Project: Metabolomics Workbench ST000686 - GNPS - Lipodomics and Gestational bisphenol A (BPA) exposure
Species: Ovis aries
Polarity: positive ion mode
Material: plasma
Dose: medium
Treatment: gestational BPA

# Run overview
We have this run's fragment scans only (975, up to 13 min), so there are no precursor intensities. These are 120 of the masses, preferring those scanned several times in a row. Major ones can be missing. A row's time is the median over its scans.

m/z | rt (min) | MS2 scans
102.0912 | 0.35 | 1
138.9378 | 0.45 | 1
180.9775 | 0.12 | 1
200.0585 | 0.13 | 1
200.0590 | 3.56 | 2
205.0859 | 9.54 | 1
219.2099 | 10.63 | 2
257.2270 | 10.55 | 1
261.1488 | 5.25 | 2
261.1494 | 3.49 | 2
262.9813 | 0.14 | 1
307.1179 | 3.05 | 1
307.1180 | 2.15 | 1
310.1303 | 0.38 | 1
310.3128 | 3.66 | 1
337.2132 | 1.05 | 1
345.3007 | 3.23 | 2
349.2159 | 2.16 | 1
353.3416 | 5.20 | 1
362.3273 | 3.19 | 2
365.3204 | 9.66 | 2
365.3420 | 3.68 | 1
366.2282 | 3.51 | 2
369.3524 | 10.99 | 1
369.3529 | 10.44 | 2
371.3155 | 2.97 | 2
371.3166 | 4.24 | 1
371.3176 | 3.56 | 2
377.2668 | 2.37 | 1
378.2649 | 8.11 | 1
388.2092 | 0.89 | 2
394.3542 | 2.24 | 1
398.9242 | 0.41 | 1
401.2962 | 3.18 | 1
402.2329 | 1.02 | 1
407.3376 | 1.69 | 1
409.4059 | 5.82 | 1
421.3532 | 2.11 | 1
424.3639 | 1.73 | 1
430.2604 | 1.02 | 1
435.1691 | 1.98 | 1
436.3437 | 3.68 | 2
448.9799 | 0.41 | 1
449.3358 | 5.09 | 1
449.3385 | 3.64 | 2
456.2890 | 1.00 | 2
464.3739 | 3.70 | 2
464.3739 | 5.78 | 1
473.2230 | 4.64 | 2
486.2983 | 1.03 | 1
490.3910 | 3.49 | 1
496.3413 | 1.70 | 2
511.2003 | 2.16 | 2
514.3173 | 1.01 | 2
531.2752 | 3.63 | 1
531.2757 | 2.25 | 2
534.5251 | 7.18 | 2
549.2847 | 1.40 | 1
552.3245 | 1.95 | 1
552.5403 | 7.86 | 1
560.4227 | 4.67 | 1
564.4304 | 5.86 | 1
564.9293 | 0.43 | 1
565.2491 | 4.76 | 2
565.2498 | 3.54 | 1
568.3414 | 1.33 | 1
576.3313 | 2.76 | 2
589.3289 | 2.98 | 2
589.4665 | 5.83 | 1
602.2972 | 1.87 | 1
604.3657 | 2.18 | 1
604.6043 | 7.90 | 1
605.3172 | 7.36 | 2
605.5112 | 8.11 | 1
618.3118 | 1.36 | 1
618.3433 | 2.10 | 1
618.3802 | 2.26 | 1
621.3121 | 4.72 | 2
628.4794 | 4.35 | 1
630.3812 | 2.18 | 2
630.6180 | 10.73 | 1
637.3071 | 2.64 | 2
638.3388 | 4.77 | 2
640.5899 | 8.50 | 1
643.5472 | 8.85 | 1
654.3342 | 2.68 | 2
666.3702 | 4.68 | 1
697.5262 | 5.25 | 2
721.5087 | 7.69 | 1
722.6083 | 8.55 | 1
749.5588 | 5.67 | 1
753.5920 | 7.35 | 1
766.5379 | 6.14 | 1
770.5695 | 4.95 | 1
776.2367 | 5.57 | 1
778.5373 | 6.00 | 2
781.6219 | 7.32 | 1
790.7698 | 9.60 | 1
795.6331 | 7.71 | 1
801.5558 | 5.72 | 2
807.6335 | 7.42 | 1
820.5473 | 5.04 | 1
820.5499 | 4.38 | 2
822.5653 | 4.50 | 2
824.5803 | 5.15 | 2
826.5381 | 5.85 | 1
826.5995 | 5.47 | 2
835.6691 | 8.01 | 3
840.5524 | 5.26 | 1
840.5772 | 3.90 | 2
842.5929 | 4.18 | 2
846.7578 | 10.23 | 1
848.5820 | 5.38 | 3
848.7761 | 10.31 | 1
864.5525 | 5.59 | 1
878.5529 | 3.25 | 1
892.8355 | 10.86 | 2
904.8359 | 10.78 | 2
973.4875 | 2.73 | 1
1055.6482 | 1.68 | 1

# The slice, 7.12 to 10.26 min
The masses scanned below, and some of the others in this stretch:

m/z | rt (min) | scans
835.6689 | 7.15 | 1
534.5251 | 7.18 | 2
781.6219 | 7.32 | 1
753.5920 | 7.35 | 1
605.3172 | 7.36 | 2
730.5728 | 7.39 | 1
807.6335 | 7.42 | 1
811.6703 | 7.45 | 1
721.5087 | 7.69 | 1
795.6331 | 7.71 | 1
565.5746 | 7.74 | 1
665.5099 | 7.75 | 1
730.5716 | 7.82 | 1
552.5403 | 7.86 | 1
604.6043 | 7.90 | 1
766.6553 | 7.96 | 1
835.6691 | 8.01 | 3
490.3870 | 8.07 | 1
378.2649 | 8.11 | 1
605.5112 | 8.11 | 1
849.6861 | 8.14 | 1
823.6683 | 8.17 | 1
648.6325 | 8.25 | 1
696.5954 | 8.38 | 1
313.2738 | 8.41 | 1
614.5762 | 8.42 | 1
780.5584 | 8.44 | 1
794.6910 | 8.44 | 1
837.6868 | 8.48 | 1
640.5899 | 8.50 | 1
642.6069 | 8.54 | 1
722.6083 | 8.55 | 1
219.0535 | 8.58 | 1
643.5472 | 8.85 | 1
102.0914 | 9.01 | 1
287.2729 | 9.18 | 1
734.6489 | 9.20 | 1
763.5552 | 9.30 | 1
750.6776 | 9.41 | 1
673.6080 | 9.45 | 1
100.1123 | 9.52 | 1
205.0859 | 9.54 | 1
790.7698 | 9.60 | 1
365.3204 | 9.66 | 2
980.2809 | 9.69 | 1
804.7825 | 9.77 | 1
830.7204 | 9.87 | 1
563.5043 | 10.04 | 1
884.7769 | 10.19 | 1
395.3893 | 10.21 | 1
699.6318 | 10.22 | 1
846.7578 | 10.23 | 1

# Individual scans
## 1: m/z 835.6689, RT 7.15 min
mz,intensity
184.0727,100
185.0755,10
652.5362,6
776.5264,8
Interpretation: Likely the lipid SM 44:5;O2 (C49H91N2O6P, [M+H]+).
Peak formulas, by exact mass: 184.0727 C5H15NO4P+

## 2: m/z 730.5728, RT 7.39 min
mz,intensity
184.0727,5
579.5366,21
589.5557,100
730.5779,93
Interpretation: Ion formula probably C41H81NO7P+. Likely class: Glycerophospholipids.
Peak formulas, by exact mass: 730.5779 C41H81NO7P+ (precursor); 589.5557 C39H73O3+; 579.5366 C37H71O4+; 184.0727 C5H15NO4P+

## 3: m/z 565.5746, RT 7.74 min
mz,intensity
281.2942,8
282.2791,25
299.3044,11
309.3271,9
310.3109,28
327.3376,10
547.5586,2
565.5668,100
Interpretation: Likely N-[2-(hexadecanoylamino)ethyl]octadecanamide, CCCCCCCCCCCCCCCCCC(=O)NCCNC(=O)CCCCCCCCCCCCCCC or a close isomer (C36H72N2O2, [M+H]+). Likely class: Fatty Acyls.
Peak formulas, by exact mass: 565.5668 C36H73N2O2+ (precursor); 547.5586 C36H71N2O+; 327.3376 C20H43N2O+; 310.3109 C20H40NO+; 309.3271 C20H41N2+; 299.3044 C18H39N2O+; 282.2791 C18H36NO+; 281.2942 C18H37N2+

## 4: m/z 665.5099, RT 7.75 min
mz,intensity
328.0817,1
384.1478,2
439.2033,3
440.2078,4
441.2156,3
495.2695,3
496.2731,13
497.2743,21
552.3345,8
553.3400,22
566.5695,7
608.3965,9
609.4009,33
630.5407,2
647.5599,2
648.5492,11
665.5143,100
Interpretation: Ion formula probably C41H70NaO5+. This ion alone may not settle the call.

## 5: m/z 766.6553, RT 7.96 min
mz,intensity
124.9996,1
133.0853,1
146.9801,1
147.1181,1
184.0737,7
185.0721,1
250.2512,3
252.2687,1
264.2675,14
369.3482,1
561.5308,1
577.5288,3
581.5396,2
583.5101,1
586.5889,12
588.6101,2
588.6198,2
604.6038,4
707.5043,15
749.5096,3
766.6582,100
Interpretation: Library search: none. No confident formula. Mass differences fit C6H10O5 to 604.6038, C6H12O6 to 586.5889.

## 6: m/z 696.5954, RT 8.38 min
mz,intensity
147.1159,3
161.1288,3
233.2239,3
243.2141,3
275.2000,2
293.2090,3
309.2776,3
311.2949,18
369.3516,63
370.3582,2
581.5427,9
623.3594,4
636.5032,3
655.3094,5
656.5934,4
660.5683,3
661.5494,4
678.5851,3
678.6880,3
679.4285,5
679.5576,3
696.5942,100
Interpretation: Ion formula probably C45H78NO4+.
Peak formulas, by exact mass: 696.5942 C45H78NO4+ (precursor); 678.5851 C45H76NO3+; 661.5494 C45H73O3+; 660.5683 C45H74NO2+; 369.3516 C27H45+; 311.2949 C20H39O2+; 309.2776 C20H37O2+; 233.2239 C17H29+; 147.1159 C11H15+

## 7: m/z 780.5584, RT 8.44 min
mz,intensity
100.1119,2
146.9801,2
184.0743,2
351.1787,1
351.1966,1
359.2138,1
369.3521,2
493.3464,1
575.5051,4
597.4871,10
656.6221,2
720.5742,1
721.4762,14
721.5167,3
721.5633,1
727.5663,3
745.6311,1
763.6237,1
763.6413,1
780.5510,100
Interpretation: Ion formula probably C42H80NNaO8P+. This scan alone may not settle the call.
Peak formulas, by exact mass: 780.5510 C42H80NNaO8P+ (precursor); 727.5663 C42H80O7P+; 721.4762 C39H71NaO8P+; 575.5051 C37H67O4+; 369.3521 C27H45+; 146.9801 C2H5NaO4P+; 100.1119 C6H14N+

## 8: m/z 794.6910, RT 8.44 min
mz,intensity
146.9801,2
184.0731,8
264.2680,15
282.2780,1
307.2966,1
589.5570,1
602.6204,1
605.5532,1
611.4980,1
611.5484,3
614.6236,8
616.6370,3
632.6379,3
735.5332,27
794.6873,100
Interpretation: Ion formula C48H92NO7+; adduct and structure open. Likely class: Sphingolipids.
Peak formulas, by exact mass: 794.6873 C48H92NO7+ (precursor); 632.6379 C42H82NO2+; 616.6370 C42H82NO+; 614.6236 C42H80NO+; 605.5532 C39H73O4+; 307.2966 C21H39O+; 282.2780 C18H36NO+; 264.2680 C18H34N+

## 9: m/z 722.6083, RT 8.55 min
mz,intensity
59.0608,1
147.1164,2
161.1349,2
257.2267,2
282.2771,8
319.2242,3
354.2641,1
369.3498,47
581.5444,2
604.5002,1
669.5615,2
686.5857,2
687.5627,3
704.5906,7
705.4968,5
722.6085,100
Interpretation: Likely the lipid CE 20:4;O2 (C47H76O4, [M+NH4]+).
Peak formulas, by exact mass: 722.6085 C47H80NO4+ (precursor); 704.5906 C47H78NO3+; 686.5857 C47H76NO2+; 669.5615 C47H73O2+; 581.5444 C37H73O4+; 369.3498 C27H45+; 319.2242 C20H31O3+; 282.2771 C18H36NO+; 147.1164 C11H15+

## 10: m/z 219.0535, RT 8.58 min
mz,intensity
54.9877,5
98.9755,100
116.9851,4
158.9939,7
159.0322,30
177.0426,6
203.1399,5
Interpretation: Reads as metal adduct ion.

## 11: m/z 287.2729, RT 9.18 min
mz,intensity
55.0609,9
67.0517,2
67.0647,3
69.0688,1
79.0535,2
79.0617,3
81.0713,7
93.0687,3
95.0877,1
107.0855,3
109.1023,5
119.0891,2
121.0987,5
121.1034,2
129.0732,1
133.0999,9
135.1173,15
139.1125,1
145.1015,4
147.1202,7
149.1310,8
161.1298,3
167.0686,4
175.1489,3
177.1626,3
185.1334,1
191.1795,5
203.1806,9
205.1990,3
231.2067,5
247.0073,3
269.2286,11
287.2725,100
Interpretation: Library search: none. No confident formula. Fragments with one fitting formula: 145.1015 C11H13+, 135.1173 C10H15+, 109.1023 C8H13+, 107.0855 C8H11+, 69.0688 C5H9+.

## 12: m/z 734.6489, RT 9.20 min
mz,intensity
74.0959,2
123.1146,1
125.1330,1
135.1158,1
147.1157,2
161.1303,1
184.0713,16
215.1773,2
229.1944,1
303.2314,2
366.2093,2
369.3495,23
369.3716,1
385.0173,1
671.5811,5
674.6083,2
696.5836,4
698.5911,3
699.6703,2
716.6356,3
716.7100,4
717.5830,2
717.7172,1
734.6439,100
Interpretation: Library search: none. No confident formula. Mass differences fit H2O to 716.6356. Fragments with one fitting formula: 74.0959 C4H12N+.

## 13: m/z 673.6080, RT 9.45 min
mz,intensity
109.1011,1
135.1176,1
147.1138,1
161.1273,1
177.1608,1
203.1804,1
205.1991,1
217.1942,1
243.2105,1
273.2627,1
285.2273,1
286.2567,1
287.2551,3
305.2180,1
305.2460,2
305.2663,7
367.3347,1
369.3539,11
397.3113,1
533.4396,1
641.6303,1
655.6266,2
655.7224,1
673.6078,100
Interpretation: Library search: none. Tentative formulas, best first: C39H81N2O6+, score 0.13. Fragments with one fitting formula: 135.1176 C10H15+, 109.1011 C8H13+.

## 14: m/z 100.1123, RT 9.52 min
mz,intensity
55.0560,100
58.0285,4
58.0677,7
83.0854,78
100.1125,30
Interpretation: Ion formula C6H14N+; adduct and structure open.

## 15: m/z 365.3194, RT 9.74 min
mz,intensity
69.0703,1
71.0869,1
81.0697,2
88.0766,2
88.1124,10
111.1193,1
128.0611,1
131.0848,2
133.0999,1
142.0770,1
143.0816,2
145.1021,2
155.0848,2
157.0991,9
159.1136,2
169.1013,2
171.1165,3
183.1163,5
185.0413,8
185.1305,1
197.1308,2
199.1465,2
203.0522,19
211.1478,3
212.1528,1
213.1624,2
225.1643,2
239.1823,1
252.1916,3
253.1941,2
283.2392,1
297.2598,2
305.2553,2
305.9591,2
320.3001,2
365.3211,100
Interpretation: Ion formula probably C27H41+. This scan alone may not settle the call.

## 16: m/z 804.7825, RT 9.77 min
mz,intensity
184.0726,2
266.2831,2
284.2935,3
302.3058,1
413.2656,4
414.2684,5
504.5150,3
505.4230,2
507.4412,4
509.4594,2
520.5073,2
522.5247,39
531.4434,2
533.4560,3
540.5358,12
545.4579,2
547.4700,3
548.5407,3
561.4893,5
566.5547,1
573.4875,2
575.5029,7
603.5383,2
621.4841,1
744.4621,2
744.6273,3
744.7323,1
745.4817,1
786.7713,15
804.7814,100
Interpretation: Ion formula probably C52H102NO4+.
Chance of each structure for C52H101NO4 [M+H]+: CCCCCCCCC=CCCCCCCCC(=O)OCC(NC(=O)CCCCCCCCCCCCCCC)C(O)CCCCCCCCCCCCCCC (in silico) (14%); not listed (86%)
Peak formulas, by exact mass: 804.7814 C52H102NO4+ (precursor); 786.7713 C52H100NO3+; 548.5407 C36H70NO2+; 540.5358 C34H70NO3+; 522.5247 C34H68NO2+; 520.5073 C34H66NO2+; 509.4594 C32H61O4+; 507.4412 C32H59O4+; 504.5150 C34H66NO+; 284.2935 C18H38NO+; 266.2831 C18H36N+

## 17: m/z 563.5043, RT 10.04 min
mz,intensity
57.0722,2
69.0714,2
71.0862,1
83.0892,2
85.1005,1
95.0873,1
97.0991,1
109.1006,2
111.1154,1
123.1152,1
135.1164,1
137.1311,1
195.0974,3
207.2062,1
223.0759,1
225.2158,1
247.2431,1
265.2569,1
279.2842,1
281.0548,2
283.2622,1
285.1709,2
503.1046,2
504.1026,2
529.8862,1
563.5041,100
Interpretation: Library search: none. No confident formula. Fragments with one fitting formula: 111.1154 C8H15+, 85.1005 C6H13+, 71.0862 C5H11+.

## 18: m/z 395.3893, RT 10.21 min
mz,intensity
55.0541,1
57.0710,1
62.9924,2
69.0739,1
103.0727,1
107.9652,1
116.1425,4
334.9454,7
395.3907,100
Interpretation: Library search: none. No confident formula. Fragments with one fitting formula: 116.1425 C7H18N+, 57.0710 C4H9+, 55.0541 C4H7+.

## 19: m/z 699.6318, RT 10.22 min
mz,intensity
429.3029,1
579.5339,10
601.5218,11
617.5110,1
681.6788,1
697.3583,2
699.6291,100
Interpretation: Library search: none. Tentative formulas, best first: C46H83O4+, score 0.36.

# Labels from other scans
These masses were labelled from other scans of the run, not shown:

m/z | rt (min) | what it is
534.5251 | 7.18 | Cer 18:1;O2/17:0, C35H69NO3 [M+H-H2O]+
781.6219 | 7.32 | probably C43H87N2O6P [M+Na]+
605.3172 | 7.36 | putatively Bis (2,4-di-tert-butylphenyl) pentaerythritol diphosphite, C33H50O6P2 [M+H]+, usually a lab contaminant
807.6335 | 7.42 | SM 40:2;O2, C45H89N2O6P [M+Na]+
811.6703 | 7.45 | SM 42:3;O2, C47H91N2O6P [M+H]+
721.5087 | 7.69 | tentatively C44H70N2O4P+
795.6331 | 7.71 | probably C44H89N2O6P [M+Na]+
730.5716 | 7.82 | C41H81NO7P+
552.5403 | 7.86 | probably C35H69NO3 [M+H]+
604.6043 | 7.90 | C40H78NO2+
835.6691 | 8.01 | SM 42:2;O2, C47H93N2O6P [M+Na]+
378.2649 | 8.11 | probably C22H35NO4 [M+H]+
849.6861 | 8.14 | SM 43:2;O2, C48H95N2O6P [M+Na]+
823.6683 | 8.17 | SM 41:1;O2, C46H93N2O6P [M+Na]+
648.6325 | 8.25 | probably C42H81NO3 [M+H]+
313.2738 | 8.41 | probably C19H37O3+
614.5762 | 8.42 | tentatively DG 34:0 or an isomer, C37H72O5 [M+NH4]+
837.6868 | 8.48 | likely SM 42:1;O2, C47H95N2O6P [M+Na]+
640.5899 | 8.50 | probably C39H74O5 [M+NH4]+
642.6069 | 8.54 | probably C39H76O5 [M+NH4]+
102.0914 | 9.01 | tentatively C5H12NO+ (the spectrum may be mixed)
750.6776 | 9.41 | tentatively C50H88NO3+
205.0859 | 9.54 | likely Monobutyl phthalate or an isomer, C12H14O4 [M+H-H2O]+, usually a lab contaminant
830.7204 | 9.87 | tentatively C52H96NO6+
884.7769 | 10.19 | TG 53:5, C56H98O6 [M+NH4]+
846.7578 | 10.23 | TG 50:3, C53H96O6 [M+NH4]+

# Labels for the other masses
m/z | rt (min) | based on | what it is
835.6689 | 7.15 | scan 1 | likely SM 44:5;O2, C49H91N2O6P [M+H]+
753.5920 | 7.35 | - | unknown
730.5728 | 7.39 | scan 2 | tentatively C41H81NO7P+
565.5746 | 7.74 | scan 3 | likely N-[2-(hexadecanoylamino)ethyl]octadecanamide or an isomer, C36H72N2O2 [M+H]+, usually a lab contaminant
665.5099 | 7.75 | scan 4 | tentatively C41H70NaO5+
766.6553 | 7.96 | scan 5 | unknown
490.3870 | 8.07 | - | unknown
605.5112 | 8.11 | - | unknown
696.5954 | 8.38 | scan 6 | tentatively C45H78NO4+
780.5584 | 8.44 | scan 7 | tentatively C42H80NNaO8P+
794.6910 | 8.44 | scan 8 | C48H92NO7+
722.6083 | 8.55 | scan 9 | likely CE 20:4;O2, C47H76O4 [M+NH4]+
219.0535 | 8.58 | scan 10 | probably a metal adduct ion
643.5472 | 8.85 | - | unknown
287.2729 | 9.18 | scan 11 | unknown
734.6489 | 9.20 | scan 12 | unknown
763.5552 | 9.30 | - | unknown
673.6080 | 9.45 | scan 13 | unknown
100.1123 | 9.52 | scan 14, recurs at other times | probably C6H14N+ (perhaps background, or a peak's tail)
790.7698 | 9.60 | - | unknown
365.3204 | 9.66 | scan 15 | tentatively C27H41+
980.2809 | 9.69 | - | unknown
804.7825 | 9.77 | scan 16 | tentatively C52H102NO4+
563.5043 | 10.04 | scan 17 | unknown
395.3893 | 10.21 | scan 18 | unknown
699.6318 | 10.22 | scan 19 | unknown